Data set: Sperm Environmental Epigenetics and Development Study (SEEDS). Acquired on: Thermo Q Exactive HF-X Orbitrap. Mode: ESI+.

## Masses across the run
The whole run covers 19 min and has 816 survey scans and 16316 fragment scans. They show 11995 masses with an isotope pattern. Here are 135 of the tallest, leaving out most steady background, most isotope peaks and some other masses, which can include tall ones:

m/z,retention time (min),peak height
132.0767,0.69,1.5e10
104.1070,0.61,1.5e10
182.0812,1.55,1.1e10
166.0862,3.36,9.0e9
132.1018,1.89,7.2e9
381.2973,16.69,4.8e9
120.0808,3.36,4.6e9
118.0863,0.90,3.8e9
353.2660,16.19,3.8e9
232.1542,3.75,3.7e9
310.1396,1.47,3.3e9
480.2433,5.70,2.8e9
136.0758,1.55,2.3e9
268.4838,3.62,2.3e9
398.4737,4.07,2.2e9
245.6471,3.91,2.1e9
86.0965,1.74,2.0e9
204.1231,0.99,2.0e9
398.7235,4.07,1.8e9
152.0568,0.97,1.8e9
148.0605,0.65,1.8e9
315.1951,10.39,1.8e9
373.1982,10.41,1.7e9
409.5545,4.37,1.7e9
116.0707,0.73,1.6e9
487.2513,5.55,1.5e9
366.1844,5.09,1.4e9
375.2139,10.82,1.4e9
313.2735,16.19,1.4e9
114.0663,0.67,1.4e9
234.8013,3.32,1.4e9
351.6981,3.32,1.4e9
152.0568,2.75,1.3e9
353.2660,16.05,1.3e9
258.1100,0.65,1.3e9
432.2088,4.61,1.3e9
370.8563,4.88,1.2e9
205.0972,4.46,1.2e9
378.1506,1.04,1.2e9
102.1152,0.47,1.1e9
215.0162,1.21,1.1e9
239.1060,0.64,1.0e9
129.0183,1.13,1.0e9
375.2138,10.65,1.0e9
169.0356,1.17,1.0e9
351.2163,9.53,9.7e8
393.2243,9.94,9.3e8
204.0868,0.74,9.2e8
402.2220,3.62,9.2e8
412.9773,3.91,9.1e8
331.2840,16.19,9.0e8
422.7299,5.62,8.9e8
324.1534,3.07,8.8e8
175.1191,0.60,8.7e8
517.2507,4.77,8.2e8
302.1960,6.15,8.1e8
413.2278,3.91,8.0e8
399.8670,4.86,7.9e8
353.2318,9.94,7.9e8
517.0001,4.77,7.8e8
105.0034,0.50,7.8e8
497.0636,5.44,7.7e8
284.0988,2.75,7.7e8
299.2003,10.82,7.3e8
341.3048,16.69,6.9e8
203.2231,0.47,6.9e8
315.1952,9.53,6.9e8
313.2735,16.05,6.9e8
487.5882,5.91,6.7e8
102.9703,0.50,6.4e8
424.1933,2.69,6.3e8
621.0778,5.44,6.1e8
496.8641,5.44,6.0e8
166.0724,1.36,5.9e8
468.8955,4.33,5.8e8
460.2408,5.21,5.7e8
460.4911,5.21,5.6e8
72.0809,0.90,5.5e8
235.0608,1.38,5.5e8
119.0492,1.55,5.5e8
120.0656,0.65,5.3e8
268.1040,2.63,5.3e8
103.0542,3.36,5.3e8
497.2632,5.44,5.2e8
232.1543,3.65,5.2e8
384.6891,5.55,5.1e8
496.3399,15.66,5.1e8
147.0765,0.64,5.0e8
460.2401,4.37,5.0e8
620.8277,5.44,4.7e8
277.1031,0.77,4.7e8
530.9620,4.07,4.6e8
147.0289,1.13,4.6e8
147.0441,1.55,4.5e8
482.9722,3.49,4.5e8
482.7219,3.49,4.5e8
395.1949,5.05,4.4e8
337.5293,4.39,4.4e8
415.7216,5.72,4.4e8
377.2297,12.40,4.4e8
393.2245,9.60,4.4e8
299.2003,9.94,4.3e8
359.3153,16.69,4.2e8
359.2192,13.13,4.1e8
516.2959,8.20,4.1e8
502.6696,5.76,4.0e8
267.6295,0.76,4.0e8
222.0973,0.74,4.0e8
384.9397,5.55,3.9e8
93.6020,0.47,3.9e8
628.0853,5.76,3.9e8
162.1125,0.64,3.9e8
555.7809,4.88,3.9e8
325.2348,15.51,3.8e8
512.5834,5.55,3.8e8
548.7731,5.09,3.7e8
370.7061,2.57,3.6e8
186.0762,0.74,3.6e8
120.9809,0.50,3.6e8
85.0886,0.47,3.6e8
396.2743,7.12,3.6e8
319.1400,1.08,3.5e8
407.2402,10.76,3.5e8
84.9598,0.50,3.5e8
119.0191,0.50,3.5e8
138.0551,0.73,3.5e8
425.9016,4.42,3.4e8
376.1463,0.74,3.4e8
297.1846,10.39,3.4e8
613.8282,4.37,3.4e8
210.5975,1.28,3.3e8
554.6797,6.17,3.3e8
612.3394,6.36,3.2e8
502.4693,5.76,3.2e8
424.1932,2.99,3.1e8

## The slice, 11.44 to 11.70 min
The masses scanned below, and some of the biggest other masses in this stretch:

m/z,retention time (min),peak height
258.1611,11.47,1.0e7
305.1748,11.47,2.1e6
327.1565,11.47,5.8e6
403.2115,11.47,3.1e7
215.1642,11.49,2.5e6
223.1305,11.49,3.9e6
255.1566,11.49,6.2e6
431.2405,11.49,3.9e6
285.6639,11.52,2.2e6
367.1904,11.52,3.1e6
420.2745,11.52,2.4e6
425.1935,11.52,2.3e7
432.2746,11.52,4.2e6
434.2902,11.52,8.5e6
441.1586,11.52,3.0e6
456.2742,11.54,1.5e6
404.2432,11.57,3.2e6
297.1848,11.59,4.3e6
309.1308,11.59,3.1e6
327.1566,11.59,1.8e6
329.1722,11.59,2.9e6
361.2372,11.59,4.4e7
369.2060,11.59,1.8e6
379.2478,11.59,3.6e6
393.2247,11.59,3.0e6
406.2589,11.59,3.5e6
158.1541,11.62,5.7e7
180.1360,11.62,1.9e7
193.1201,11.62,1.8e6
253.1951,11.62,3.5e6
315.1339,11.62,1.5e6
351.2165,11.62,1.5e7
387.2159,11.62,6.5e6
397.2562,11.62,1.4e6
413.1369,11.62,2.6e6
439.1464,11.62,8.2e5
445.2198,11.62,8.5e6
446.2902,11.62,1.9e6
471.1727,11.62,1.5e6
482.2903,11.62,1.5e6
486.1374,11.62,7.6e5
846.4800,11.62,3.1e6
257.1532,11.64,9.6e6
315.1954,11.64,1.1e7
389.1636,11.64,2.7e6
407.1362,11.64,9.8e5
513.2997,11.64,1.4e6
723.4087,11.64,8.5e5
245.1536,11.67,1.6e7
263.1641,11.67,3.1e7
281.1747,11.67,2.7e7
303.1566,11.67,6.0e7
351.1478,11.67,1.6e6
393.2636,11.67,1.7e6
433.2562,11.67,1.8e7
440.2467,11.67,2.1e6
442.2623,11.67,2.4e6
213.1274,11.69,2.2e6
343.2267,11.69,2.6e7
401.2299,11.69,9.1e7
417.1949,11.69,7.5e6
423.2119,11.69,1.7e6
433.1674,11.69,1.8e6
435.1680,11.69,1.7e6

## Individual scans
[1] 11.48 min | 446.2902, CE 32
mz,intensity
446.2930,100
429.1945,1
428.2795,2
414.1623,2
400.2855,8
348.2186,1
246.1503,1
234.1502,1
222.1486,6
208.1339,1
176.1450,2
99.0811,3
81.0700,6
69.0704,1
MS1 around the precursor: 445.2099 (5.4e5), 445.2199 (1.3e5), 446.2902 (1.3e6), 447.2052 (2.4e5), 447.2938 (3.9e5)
Ion formula C26H40NO5+; adduct and structure open.
Peak formulas, by exact mass: 69.0704 C5H9+; 81.0700 C6H9+; 99.0811 C6H11O+; 208.1339 C12H18NO2+; 222.1486 C13H20NO2+; 400.2855 C25H38NO3+ (CH2O2 lost); 428.2795 C26H38NO4+ (H2O lost); 446.2930 C26H40NO5+ (precursor)

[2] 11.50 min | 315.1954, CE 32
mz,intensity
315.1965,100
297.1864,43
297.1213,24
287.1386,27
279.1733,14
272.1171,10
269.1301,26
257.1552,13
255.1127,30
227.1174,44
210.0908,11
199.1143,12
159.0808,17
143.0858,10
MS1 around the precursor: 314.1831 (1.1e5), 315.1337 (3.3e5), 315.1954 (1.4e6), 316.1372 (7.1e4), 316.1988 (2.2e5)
Ion formula C20H27O3+; adduct and structure open.

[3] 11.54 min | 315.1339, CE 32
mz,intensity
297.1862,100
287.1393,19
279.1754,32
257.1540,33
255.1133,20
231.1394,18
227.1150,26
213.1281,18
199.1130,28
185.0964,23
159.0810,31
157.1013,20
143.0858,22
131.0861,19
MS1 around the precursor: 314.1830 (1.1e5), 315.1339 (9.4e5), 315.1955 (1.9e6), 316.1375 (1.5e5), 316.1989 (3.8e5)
Best ion formula, uncertain: C17H19N2O4+. This scan alone may not settle the call. The spectrum may be mixed.
Peak formulas, by exact mass: 131.0861 C10H11+ (C7H8N2O4 lost); 143.0858 C11H11+ (C6H8N2O4 lost); 157.1013 C12H13+ (C5H6N2O4 lost); 159.0810 C11H11O+ (C6H8N2O3 lost); 185.0964 C13H13O+ (C4H6N2O3 lost); 213.1281 C15H17O+ (C2H2N2O3 lost); 255.1133 C15H15N2O2+ (C2H4O2 lost); 287.1393 C16H19N2O3+ (CO lost)

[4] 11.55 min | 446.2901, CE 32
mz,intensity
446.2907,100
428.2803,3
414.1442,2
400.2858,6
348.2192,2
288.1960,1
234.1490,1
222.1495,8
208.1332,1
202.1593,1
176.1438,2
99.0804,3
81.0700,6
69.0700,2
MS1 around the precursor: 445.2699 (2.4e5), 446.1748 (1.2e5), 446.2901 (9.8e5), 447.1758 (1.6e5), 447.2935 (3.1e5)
Ion formula C26H40NO5+; adduct and structure open.
Peak formulas, by exact mass: 69.0700 C5H9+; 81.0700 C6H9+; 99.0804 C6H11O+; 176.1438 C12H18N+; 202.1593 C14H20N+; 208.1332 C12H18NO2+; 222.1495 C13H20NO2+; 234.1490 C14H20NO2+; 288.1960 C18H26NO2+ (C8H14O3 lost); 400.2858 C25H38NO3+ (CH2O2 lost); 428.2803 C26H38NO4+ (H2O lost); 446.2907 C26H40NO5+ (precursor)

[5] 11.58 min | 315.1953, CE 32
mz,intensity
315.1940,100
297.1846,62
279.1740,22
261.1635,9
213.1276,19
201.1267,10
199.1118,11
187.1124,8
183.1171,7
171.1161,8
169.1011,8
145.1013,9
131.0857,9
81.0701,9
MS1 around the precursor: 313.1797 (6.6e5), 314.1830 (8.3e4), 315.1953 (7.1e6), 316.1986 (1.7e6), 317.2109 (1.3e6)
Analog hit: prostaglandin J2 | CCCCCC(O)C=CC1=C(C=CCCCCC(=O)O)CCC1=O | [M+H-H2O]+ | delta -2.0157 | -H2. That gives C20H27O3+. The link is tentative.
Peak formulas, by exact mass: 81.0701 C6H9+; 131.0857 C10H11+ (C10H16O3 lost); 145.1013 C11H13+ (C9H14O3 lost); 169.1011 C13H13+ (C7H14O3 lost); 171.1161 C13H15+ (C7H12O3 lost); 183.1171 C14H15+ (C6H12O3 lost); 187.1124 C13H15O+ (C7H12O2 lost); 199.1118 C14H15O+ (C6H12O2 lost); 201.1267 C14H17O+ (C6H10O2 lost); 213.1276 C15H17O+ (C5H10O2 lost); 279.1740 C20H23O+ (2 H2O lost); 297.1846 C20H25O2+ (H2O lost); 315.1940 C20H27O3+ (precursor)

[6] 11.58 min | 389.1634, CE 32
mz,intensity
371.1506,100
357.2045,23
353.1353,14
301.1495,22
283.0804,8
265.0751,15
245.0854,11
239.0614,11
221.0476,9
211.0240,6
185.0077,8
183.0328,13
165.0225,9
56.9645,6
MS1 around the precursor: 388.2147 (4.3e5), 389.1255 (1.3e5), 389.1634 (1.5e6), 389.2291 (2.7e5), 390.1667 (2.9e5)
Tentative formulas, best first: C19H22FN4O4+, score 0.27. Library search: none.

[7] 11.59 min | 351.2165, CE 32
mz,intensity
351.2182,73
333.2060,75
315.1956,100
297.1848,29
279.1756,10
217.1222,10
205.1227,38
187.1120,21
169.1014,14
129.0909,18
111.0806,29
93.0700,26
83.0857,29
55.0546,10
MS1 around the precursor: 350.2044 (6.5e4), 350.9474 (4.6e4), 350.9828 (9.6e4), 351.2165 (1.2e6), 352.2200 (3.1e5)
Ion formula C20H31O5+; adduct and structure open.
Peak formulas, by exact mass: 55.0546 C4H7+; 83.0857 C6H11+; 93.0700 C7H9+; 111.0806 C7H11O+; 129.0909 C7H13O2+; 169.1014 C13H13+; 187.1120 C13H15O+ (C7H16O4 lost); 205.1227 C13H17O2+ (C7H14O3 lost); 217.1222 C14H17O2+ (C6H14O3 lost); 279.1756 C20H23O+; 297.1848 C20H25O2+ (3 H2O lost); 315.1956 C20H27O3+ (2 H2O lost); 333.2060 C20H29O4+ (H2O lost); 351.2182 C20H31O5+ (precursor)

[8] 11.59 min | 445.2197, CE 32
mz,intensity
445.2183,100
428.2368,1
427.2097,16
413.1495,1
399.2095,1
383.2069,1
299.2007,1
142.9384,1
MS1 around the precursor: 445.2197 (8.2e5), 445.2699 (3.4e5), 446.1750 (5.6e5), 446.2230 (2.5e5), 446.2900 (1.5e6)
C23H34NaO7+; most likely C23H34O7 as [M+Na]+. No structure assigned.
Peak formulas, by exact mass: 427.2097 C23H32NaO6+ (H2O lost); 445.2183 C23H34NaO7+ (precursor)

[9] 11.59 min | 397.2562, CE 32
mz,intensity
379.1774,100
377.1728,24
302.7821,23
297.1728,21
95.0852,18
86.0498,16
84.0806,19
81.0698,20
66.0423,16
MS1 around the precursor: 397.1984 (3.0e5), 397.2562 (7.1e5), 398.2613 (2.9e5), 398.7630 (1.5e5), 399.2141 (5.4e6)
Small ions: 95.0852 C7H11+, 84.0806 C5H10N+, 81.0698 C6H9+. No formula scored well. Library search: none.

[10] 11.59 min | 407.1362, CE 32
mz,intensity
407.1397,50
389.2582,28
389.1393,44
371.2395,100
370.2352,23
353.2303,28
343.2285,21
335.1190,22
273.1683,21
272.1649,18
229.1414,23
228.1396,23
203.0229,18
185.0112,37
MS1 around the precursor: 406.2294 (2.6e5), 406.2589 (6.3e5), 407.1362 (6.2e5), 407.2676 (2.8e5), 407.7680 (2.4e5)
No formula scored well. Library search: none. The spectrum may be mixed.

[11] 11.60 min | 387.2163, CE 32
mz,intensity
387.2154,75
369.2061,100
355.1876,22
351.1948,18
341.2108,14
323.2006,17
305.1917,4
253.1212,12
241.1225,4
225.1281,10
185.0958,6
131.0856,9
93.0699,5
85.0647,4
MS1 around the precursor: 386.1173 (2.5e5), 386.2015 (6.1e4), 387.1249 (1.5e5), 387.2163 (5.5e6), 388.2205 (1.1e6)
Ion formula C23H31O5+; adduct and structure open.
Peak formulas, by exact mass: 85.0647 C5H9O+; 93.0699 C7H9+; 131.0856 C10H11+; 185.0958 C13H13O+; 225.1281 C16H17O+ (C7H14O4 lost); 241.1225 C16H17O2+ (C7H14O3 lost); 323.2006 C22H27O2+ (CH2O2 + H2O lost); 341.2108 C22H29O3+ (CH2O2 lost); 351.1948 C23H27O3+ (2 H2O lost); 369.2061 C23H29O4+ (H2O lost); 387.2154 C23H31O5+ (precursor)

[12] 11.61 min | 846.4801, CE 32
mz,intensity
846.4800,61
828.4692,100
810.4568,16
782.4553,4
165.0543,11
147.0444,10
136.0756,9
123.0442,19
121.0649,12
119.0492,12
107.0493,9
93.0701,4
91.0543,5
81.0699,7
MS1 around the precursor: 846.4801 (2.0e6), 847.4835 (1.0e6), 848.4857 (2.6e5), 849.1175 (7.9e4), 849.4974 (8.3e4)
Mass differences fit H2O to 828.4692. Small ions: 136.0756 C8H10NO+, 123.0442 C7H7O2+, 121.0649 C8H9O+, 107.0493 C7H7O+, 81.0699 C6H9+. No formula scored well. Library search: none.

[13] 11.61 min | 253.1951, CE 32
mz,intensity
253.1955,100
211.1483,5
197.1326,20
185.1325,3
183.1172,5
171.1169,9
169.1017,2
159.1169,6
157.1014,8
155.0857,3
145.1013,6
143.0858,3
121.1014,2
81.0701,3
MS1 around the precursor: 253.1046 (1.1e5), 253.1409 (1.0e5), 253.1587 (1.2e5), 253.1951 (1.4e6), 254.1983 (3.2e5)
Ion formula C19H25+; adduct and structure open.
Peak formulas, by exact mass: 81.0701 C6H9+ (C13H16 lost); 121.1014 C9H13+ (C10H12 lost); 143.0858 C11H11+ (C8H14 lost); 145.1013 C11H13+ (C8H12 lost); 155.0857 C12H11+ (C7H14 lost); 157.1014 C12H13+ (C7H12 lost); 159.1169 C12H15+ (C7H10 lost); 169.1017 C13H13+ (C6H12 lost); 171.1169 C13H15+ (C6H10 lost); 183.1172 C14H15+ (C5H10 lost); 185.1325 C14H17+ (C5H8 lost); 197.1326 C15H17+ (C4H8 lost); 211.1483 C16H19+ (C3H6 lost); 253.1955 C19H25+ (precursor)

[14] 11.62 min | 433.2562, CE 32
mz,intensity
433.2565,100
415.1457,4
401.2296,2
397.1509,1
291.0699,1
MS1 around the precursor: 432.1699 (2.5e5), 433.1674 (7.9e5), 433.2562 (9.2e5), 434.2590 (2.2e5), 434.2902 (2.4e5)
Best ion formula, uncertain: C23H38NaO6+. The spectrum may be mixed.

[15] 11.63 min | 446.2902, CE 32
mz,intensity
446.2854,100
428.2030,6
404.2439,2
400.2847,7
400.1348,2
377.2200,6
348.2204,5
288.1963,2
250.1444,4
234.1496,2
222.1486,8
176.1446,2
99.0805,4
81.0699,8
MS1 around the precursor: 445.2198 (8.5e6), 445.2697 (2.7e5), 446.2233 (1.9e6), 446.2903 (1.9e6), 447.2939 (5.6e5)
Mass differences fit CH2O2 to 400.2847. Tentative formulas, best first: C26H40NO5+, score 0.86. Top candidate: [M+H]+ of C26H39NO5. Under C26H40NO5+: assigned ions: 404.2439 C23H34NO5+, 400.2847 C25H38NO3+, 288.1963 C18H26NO2+, 250.1444 C14H20NO3+, 234.1496 C14H20NO2+, 222.1486 C13H20NO2+, 99.0805 C6H11O+, 81.0699 C6H9+. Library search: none. The spectrum may be mixed.

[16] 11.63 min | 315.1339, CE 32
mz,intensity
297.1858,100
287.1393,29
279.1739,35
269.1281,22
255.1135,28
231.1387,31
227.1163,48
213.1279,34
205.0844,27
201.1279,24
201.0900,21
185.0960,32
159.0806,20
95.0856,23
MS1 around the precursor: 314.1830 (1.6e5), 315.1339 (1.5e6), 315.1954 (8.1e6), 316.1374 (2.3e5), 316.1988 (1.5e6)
Best ion formula, uncertain: C17H19N2O4+. This scan alone may not settle the call. The spectrum may be mixed.
Peak formulas, by exact mass: 95.0856 C7H11+; 159.0806 C11H11O+ (C6H8N2O3 lost); 185.0960 C13H13O+ (C4H6N2O3 lost); 201.1279 C14H17O+ (C3H2N2O3 lost); 213.1279 C15H17O+ (C2H2N2O3 lost); 231.1387 C15H19O2+ (C2N2O2 lost); 255.1135 C15H15N2O2+ (C2H4O2 lost); 269.1281 C16H17N2O2+ (CH2O2 lost); 287.1393 C16H19N2O3+ (CO lost)

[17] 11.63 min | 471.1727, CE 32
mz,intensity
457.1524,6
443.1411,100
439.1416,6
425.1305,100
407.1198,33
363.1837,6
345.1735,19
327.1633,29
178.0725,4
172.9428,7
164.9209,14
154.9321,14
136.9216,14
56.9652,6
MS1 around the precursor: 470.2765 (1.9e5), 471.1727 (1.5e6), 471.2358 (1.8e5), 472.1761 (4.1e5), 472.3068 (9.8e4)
Mass differences fit C2H4 to 443.1411, C2H6O to 425.1305. No formula scored well. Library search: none.

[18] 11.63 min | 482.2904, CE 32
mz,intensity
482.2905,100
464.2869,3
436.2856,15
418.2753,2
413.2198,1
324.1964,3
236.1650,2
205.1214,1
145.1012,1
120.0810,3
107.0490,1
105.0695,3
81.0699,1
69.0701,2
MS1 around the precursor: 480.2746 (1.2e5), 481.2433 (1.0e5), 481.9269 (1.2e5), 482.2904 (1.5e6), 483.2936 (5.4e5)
Ion formula C29H40NO5+; adduct and structure open.
Peak formulas, by exact mass: 69.0701 C5H9+; 81.0699 C6H9+; 105.0695 C8H9+; 107.0490 C7H7O+; 120.0810 C8H10N+; 145.1012 C11H13+; 236.1650 C14H22NO2+; 324.1964 C21H26NO2+ (C8H14O3 lost); 418.2753 C28H36NO2+ (CH2O2 + H2O lost); 436.2856 C28H38NO3+ (CH2O2 lost); 482.2905 C29H40NO5+ (precursor)

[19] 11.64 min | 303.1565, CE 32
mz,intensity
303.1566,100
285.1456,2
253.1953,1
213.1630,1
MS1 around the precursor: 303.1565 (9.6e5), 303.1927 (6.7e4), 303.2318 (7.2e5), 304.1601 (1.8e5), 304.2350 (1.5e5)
Best ion formula, uncertain: C16H24NaO4+. This scan alone may not settle the call.
Peak formulas, by exact mass: 285.1456 C16H22NaO3+ (H2O lost); 303.1566 C16H24NaO4+ (precursor)

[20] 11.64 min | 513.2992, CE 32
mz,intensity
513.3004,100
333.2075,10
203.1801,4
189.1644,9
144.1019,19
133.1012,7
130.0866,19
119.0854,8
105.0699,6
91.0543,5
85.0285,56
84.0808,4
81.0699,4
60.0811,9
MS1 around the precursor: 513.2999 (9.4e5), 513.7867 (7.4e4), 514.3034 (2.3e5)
Tentative formulas, best first: C26H45N2O6S+, score 0.61. Under C26H45N2O6S+: assigned product ions: 333.2075 C20H29O4+, 203.1801 C15H23+, 189.1644 C14H21+, 144.1019 C7H14NO2+, 133.1012 C10H13+, 130.0866 C6H12NO2+, 119.0854 C9H11+, 105.0699 C8H9+, 91.0543 C7H7+, 85.0285 C4H5O2+, 84.0808 C5H10N+, 81.0699 C6H9+, 60.0811 C3H10N+. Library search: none.

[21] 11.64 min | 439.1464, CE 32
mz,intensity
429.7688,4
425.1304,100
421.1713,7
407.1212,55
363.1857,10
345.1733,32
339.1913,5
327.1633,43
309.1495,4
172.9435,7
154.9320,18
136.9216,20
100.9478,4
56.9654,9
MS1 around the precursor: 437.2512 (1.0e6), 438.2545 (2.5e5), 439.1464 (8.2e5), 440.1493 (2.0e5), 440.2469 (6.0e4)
Mass differences fit CH4O to 407.1212. No formula scored well. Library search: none.

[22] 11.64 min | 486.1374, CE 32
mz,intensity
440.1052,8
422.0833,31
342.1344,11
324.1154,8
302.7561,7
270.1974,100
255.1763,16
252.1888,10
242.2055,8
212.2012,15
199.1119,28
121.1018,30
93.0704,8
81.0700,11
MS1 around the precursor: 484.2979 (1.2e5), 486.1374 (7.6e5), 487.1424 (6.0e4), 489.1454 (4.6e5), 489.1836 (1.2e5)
Small ions: 121.1018 C9H13+, 93.0704 C7H9+, 81.0700 C6H9+. No formula scored well. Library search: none.

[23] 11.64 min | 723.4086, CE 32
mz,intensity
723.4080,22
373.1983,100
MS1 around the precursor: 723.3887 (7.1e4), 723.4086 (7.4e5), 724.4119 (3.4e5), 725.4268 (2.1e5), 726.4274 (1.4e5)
Ion formula C40H60NaO10+; adduct and structure open.
Peak formulas, by exact mass: 373.1983 C20H30NaO5+; 723.4080 C40H60NaO10+ (precursor)

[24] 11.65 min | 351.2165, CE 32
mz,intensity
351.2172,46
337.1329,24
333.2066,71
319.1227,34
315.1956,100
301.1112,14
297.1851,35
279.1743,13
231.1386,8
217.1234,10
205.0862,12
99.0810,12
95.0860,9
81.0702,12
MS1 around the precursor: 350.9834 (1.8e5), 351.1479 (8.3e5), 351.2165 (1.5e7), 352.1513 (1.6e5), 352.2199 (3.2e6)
C20H31O5+; most likely C20H30O5 as [M+H]+. No structure assigned.
Peak formulas, by exact mass: 81.0702 C6H9+; 95.0860 C7H11+; 99.0810 C6H11O+; 205.0862 C12H13O3+ (C8H18O2 lost); 217.1234 C14H17O2+ (C6H14O3 lost); 231.1386 C15H19O2+ (C5H12O3 lost); 279.1743 C20H23O+; 297.1851 C20H25O2+ (3 H2O lost); 315.1956 C20H27O3+ (2 H2O lost); 333.2066 C20H29O4+ (H2O lost); 351.2172 C20H31O5+ (precursor)

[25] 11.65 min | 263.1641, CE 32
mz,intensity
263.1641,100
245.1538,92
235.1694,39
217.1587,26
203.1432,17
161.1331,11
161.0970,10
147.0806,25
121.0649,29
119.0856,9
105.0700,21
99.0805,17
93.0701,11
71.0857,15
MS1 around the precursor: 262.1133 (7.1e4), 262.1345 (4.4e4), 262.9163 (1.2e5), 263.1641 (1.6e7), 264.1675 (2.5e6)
Ion formula C16H23O3+; adduct and structure open.
Peak formulas, by exact mass: 71.0857 C5H11+ (C11H12O3 lost); 93.0701 C7H9+ (C9H14O3 lost); 99.0805 C6H11O+ (C10H12O2 lost); 105.0700 C8H9+ (C8H14O3 lost); 119.0856 C9H11+ (C7H12O3 lost); 121.0649 C8H9O+ (C8H14O2 lost); 147.0806 C10H11O+ (C6H12O2 lost); 161.0970 C11H13O+ (C5H10O2 lost); 161.1331 C12H17+ (C4H6O3 lost); 203.1432 C14H19O+ (C2H4O2 lost); 217.1587 C15H21O+ (CH2O2 lost); 235.1694 C15H23O2+ (CO lost); 245.1538 C16H21O2+ (H2O lost); 263.1641 C16H23O3+ (precursor)

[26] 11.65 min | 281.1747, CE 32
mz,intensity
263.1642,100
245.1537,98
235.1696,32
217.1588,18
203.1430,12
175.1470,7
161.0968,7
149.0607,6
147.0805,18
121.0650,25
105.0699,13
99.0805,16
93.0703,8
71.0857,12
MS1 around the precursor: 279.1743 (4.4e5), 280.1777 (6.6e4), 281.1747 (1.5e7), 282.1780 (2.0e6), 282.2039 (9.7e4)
C16H25O4+; most likely C16H24O4 as [M+H]+. No structure assigned.
Peak formulas, by exact mass: 71.0857 C5H11+; 93.0703 C7H9+ (C9H16O4 lost); 99.0805 C6H11O+ (C10H14O3 lost); 105.0699 C8H9+ (C8H16O4 lost); 121.0650 C8H9O+ (C8H16O3 lost); 147.0805 C10H11O+ (C6H14O3 lost); 149.0607 C9H9O2+ (C7H16O2 lost); 161.0968 C11H13O+ (C5H12O3 lost); 203.1430 C14H19O+ (C2H6O3 lost); 217.1588 C15H21O+ (CH2O2 + H2O lost); 235.1696 C15H23O2+ (CH2O2 lost); 245.1537 C16H21O2+ (2 H2O lost); 263.1642 C16H23O3+ (H2O lost)

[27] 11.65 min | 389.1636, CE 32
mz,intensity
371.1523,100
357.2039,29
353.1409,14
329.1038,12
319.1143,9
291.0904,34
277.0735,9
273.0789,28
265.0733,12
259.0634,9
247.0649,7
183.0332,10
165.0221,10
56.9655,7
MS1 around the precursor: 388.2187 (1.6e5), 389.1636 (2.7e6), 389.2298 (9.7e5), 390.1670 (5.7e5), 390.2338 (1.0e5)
Mass differences fit H2O to 371.1523. Tentative formulas, best first: C20H26N2O4P+, score 0.08. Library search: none.

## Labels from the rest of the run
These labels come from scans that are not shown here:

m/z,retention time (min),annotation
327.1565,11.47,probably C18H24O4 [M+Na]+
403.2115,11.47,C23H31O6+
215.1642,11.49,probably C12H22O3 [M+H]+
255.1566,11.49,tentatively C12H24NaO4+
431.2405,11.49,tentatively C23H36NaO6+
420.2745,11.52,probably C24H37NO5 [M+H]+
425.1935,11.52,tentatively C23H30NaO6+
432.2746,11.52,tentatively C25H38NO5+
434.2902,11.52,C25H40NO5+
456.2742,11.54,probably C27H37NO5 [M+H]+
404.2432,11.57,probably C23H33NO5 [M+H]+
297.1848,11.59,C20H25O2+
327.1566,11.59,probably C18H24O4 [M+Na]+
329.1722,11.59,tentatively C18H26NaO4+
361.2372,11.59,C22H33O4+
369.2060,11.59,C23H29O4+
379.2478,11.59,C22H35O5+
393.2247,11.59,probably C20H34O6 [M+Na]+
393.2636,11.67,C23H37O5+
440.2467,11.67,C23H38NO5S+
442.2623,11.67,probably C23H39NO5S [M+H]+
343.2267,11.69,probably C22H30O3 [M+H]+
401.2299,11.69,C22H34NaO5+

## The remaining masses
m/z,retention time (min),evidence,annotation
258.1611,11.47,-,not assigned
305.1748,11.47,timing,probably [M+H]+ of the molecule that gives 327.1565 (C18H24O4)
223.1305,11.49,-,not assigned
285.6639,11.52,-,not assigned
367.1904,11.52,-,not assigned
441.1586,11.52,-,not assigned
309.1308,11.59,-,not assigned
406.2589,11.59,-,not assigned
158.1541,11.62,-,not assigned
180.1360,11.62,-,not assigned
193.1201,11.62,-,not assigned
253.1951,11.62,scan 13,C19H25+
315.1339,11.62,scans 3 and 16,tentatively C17H19N2O4+ (the spectrum may be mixed)
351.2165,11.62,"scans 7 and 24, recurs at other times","probably C20H30O5 [M+H]+ (perhaps background, or a peak's tail)"
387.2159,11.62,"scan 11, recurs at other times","C23H31O5+ (perhaps background, or a peak's tail)"
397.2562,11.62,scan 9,not assigned
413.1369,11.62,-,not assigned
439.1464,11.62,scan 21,not assigned
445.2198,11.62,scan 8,probably C23H34O7 [M+Na]+
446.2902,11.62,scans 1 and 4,C26H40NO5+
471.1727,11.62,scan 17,not assigned
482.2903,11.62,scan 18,C29H40NO5+
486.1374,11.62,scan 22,not assigned
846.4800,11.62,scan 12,not assigned
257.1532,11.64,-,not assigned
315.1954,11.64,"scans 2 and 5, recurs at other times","probably C20H27O3+ (perhaps background, or a peak's tail)"
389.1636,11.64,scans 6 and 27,not assigned
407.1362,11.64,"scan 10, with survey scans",probably an isotope peak of 405.1363
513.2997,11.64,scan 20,not assigned
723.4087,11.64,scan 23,C40H60NaO10+
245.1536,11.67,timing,probably [M+H-2H2O]+ of the molecule that gives 281.1747 (C16H24O4)
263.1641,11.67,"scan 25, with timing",probably [M+H-H2O]+ of the molecule that gives 281.1747 (C16H24O4)
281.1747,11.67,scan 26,probably C16H24O4 [M+H]+
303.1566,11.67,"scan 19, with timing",probably [M+Na]+ of the molecule that gives 281.1747 (C16H24O4)
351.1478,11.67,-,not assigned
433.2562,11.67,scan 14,tentatively C23H38NaO6+ (the spectrum may be mixed)
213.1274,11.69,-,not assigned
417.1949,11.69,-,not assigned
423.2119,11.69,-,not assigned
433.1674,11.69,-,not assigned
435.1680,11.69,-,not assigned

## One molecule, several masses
- At 11.47 min, 2 masses probably come from one molecule, C18H24O4: 327.1565 [M+Na]+ and 305.1748 [M+H]+.
- At 11.67 min, 4 masses probably come from one molecule, C16H24O4: 281.1747 [M+H]+, 303.1566 [M+Na]+, 263.1641 [M+H-H2O]+ and 245.1536 [M+H-2H2O]+.